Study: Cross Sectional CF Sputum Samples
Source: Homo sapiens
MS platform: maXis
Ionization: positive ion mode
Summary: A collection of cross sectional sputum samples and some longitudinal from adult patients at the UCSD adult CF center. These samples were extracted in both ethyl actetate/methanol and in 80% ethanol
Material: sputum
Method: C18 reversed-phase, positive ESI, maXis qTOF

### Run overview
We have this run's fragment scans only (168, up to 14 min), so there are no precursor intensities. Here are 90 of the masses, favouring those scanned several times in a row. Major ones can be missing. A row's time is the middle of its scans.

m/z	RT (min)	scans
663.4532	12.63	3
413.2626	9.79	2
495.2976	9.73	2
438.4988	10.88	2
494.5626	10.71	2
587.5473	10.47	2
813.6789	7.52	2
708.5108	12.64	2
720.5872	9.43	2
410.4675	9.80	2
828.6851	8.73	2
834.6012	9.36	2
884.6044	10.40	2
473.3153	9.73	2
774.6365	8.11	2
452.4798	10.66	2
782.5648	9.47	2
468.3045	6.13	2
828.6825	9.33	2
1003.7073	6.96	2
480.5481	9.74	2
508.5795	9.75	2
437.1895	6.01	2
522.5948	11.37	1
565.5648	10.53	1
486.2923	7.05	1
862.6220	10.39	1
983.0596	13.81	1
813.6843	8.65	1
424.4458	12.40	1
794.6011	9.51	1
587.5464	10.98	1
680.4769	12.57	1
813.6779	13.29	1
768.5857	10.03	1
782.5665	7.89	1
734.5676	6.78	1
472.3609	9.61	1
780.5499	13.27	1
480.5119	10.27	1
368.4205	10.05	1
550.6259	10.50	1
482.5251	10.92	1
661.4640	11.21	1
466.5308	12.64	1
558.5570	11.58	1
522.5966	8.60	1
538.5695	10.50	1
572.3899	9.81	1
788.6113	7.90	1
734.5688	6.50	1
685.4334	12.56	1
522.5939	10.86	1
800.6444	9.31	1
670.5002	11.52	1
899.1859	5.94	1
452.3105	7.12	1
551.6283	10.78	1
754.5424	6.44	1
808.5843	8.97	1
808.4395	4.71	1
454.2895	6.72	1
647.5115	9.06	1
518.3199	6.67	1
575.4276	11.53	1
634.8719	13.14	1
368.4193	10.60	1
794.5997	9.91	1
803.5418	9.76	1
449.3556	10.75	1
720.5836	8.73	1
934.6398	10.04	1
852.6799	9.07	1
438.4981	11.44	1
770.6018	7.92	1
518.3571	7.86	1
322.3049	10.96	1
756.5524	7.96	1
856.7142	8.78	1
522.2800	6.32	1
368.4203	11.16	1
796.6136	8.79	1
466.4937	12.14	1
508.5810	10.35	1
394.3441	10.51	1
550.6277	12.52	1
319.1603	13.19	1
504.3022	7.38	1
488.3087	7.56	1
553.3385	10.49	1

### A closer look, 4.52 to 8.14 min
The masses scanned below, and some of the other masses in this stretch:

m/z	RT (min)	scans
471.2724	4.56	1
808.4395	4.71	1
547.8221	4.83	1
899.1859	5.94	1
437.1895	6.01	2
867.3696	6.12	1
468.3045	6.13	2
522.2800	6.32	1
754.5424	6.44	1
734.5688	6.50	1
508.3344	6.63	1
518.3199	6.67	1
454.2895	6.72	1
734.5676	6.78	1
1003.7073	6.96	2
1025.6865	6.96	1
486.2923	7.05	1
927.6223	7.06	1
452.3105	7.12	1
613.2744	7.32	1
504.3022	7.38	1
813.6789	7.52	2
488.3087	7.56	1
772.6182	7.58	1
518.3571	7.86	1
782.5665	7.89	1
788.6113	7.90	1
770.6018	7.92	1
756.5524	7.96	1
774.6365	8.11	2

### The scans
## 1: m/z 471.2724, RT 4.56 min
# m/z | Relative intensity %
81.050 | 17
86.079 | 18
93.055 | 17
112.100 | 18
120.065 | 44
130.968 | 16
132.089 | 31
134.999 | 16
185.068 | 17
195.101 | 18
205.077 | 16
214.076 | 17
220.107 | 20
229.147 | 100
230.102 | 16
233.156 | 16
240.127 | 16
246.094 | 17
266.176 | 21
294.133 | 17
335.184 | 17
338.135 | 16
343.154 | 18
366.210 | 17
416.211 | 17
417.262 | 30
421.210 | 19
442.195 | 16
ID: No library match. Formula: undetermined.

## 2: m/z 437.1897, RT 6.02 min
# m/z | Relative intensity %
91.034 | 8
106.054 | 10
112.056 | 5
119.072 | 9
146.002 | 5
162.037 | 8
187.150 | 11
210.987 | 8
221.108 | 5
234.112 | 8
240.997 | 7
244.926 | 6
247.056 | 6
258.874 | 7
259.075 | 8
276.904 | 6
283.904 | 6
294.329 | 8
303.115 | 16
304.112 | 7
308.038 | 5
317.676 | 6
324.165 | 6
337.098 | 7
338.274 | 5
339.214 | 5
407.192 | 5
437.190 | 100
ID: Ion formula probably C24H30NaO6+. This scan alone may not settle the call.

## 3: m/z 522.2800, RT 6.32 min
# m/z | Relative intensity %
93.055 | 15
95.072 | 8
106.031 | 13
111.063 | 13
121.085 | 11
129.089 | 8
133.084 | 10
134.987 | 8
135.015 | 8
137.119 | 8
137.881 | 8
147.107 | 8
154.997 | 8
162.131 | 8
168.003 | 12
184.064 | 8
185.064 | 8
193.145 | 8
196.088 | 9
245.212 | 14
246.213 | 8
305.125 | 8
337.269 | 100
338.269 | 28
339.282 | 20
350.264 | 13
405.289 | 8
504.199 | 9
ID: Ion formula probably C24H45NO9P+. This scan alone may not settle the call.

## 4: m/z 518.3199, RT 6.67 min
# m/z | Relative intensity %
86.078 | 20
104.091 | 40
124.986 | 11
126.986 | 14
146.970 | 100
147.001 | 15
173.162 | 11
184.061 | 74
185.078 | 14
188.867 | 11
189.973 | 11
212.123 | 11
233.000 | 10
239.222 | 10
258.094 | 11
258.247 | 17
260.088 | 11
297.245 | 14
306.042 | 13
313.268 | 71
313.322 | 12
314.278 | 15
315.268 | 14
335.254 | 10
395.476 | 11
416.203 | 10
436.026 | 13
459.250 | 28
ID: Tentatively the lipid LPC 16:0 (C24H50NO7P, [M+Na]+).

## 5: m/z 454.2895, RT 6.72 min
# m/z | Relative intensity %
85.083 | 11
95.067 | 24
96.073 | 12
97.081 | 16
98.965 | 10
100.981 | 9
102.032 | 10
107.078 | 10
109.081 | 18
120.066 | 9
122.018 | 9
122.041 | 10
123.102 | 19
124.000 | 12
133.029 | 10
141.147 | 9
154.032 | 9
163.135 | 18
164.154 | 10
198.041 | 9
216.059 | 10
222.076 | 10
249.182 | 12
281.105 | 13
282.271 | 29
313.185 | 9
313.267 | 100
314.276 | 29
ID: The ion is C21H45NO7P+. This scan alone may not settle the call.

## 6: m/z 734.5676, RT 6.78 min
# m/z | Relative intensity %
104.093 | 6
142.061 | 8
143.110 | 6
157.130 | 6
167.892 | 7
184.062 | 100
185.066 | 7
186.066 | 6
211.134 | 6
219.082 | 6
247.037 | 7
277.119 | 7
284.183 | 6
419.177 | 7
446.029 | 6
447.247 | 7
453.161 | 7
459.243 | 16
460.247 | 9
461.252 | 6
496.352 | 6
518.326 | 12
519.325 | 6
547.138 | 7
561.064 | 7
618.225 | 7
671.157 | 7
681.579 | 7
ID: Ion formula probably C40H81NO8P+.

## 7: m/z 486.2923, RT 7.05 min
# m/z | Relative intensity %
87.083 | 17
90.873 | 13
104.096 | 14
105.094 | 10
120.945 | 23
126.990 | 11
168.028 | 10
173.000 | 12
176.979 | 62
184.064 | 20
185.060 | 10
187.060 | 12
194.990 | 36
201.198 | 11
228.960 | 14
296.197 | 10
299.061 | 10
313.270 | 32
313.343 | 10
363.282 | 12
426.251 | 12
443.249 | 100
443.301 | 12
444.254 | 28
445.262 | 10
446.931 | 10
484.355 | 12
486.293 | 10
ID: Ion formula probably C23H46NNaO6P+. This scan alone may not settle the call.

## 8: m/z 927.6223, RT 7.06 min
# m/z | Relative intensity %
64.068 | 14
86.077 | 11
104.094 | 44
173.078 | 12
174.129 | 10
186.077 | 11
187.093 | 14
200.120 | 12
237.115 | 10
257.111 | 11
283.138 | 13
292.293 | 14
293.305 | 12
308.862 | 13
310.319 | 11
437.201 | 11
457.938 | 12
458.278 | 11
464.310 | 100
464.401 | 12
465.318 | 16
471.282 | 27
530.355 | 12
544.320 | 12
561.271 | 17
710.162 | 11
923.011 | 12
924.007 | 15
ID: Tentatively the lipid LPE O-18:2 (C23H46NO6P, [2M+H]+). This ion alone may not settle the call.
Annotated peaks:
- m/z 561.271 C22H47N2O10P2+
- m/z 458.278 C20H46NO6P2+
- m/z 186.077 C8H12NO4+
- m/z 174.129 C12H16N+

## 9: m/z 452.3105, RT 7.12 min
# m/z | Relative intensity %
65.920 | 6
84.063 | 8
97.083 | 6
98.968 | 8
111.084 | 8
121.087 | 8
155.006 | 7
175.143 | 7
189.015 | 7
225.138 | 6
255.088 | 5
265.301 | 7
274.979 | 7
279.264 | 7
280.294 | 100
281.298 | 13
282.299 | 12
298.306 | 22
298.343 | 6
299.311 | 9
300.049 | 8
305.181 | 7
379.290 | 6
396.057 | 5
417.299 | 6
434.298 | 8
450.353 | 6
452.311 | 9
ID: The ion is C22H47NO6P+. This scan alone may not settle the call.

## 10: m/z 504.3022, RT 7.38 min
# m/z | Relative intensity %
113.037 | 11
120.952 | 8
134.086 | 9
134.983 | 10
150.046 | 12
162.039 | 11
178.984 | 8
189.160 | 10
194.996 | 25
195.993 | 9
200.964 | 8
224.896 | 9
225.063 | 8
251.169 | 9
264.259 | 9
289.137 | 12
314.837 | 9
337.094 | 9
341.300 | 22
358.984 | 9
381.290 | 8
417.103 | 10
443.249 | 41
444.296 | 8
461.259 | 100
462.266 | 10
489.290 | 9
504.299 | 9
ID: Ion formula probably C23H48NNaO7P+. This scan alone may not settle the call.

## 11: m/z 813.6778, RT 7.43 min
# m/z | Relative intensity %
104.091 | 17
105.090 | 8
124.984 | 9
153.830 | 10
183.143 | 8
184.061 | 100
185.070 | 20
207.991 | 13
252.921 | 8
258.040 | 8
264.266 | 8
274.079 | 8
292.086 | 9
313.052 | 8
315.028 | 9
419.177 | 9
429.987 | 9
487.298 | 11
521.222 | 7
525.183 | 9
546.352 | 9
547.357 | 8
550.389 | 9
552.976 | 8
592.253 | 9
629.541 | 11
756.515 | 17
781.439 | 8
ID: Ion formula probably C47H94N2O6P+. This scan alone may not settle the call.

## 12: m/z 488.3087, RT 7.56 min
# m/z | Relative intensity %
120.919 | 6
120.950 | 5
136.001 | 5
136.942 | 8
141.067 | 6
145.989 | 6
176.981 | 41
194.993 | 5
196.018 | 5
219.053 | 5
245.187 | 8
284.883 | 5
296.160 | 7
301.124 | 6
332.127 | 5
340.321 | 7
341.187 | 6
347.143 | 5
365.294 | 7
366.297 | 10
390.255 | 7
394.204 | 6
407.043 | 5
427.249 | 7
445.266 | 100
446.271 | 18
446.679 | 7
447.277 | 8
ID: Tentatively the lipid LPE O-18:1 (C23H48NO6P, [M+Na]+). This scan alone may not settle the call.
Annotated peaks:
- m/z 445.266 C21H43NaO6P+ (C2H5N lost)
- m/z 366.297 C20H41NNaO3+
- m/z 341.187 C16H31NaO4P+
- m/z 340.321 C21H42NO2+

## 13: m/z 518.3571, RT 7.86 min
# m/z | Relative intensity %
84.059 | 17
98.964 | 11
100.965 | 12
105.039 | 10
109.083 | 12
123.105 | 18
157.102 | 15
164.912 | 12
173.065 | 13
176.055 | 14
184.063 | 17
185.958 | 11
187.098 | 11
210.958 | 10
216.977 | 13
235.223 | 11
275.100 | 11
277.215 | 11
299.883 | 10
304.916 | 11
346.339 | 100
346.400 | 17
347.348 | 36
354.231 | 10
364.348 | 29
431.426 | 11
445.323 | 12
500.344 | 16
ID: Ion formula probably C27H53NO6P+. This scan alone may not settle the call.

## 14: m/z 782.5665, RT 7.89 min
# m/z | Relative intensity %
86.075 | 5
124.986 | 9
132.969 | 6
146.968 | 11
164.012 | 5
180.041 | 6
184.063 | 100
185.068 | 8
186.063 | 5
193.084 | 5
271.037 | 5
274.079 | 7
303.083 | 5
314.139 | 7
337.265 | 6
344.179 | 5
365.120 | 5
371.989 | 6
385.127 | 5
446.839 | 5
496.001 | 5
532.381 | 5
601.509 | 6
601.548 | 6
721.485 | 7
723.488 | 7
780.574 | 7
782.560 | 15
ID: Ion formula probably C44H81NO8P+. This scan alone may not settle the call.

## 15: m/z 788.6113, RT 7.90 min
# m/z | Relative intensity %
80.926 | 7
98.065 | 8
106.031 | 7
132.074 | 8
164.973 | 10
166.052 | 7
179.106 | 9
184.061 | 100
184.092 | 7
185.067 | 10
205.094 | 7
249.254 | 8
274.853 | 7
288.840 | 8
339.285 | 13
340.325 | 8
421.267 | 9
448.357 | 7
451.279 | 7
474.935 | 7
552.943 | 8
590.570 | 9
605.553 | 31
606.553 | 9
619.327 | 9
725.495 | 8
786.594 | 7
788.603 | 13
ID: Likely formula C44H86NO8P ([M+H]+, ion C44H87NO8P+). This scan alone may not settle the call.
Annotated peaks:
- m/z 590.570 C42H72N+
- m/z 451.279 C22H44O7P+
- m/z 448.357 C24H51NO4P+
- m/z 184.061 C8H10NO4+
- m/z 179.106 C11H15O2+

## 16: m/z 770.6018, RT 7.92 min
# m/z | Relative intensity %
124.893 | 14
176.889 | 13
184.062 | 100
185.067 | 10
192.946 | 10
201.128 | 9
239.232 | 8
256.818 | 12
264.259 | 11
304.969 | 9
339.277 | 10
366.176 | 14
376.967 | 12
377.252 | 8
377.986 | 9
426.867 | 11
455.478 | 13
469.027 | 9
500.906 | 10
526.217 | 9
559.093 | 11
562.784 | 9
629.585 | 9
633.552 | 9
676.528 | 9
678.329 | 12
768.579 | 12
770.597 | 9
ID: Ion formula probably C44H85NO7P+. This scan alone may not settle the call.

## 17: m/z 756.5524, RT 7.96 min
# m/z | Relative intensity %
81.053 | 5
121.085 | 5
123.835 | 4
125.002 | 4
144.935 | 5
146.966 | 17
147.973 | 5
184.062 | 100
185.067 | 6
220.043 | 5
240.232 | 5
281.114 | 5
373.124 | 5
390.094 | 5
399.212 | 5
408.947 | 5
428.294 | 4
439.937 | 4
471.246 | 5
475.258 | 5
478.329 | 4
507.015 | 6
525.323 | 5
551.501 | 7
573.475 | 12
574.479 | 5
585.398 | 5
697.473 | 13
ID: Tentatively the lipid PC 34:3 (C42H79NO8P, [M]+).
Annotated peaks:
- m/z 551.501 C35H67O4+
- m/z 478.329 C24H49NO6P+
- m/z 428.294 C23H43NO4P+
- m/z 281.114 C11H22O6P+
- m/z 240.232 C15H30NO+
- m/z 184.062 C8H10NO4+
- m/z 121.085 C5H13O3+

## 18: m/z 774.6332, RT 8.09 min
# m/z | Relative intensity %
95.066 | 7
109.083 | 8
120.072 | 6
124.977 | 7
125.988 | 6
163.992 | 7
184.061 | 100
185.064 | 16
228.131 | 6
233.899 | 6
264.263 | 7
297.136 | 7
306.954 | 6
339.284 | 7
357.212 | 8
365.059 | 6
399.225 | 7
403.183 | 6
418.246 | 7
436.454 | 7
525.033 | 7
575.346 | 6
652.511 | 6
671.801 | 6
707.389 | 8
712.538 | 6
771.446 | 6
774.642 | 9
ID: Likely the lipid PC O-36:1 (C44H88NO7P, [M+H]+). This scan alone may not settle the call.
Annotated peaks:
- m/z 774.642 C44H89NO7P+ (precursor)
- m/z 436.454 C29H58NO+
- m/z 184.061 C8H10NO4+

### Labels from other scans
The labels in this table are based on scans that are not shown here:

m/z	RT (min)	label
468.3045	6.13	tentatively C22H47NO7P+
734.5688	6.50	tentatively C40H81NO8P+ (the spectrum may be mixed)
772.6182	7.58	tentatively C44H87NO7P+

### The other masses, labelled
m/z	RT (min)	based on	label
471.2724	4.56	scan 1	unlabelled
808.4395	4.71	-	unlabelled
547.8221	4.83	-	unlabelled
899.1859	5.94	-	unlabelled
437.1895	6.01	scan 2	tentatively C24H30NaO6+
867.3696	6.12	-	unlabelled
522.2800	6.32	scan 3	tentatively C24H45NO9P+
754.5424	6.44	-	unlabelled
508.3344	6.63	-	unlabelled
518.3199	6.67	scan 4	tentatively LPC 16:0, C24H50NO7P [M+Na]+
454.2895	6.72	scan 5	probably C21H45NO7P+
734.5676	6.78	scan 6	tentatively C40H81NO8P+
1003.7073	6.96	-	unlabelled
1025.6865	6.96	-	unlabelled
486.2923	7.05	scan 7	tentatively C23H46NNaO6P+
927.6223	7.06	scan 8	tentatively LPE O-18:2, C23H46NO6P [2M+H]+
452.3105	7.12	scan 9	probably C22H47NO6P+
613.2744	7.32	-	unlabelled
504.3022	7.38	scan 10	tentatively C23H48NNaO7P+
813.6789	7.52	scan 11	tentatively C47H94N2O6P+
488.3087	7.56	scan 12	tentatively LPE O-18:1, C23H48NO6P [M+Na]+
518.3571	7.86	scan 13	tentatively C27H53NO6P+
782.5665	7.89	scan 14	tentatively C44H81NO8P+
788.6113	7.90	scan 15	probably C44H86NO8P [M+H]+
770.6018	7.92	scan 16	tentatively C44H85NO7P+
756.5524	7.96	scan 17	tentatively PC 34:3, C42H79NO8P [M]+
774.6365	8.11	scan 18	likely PC O-36:1, C44H88NO7P [M+H]+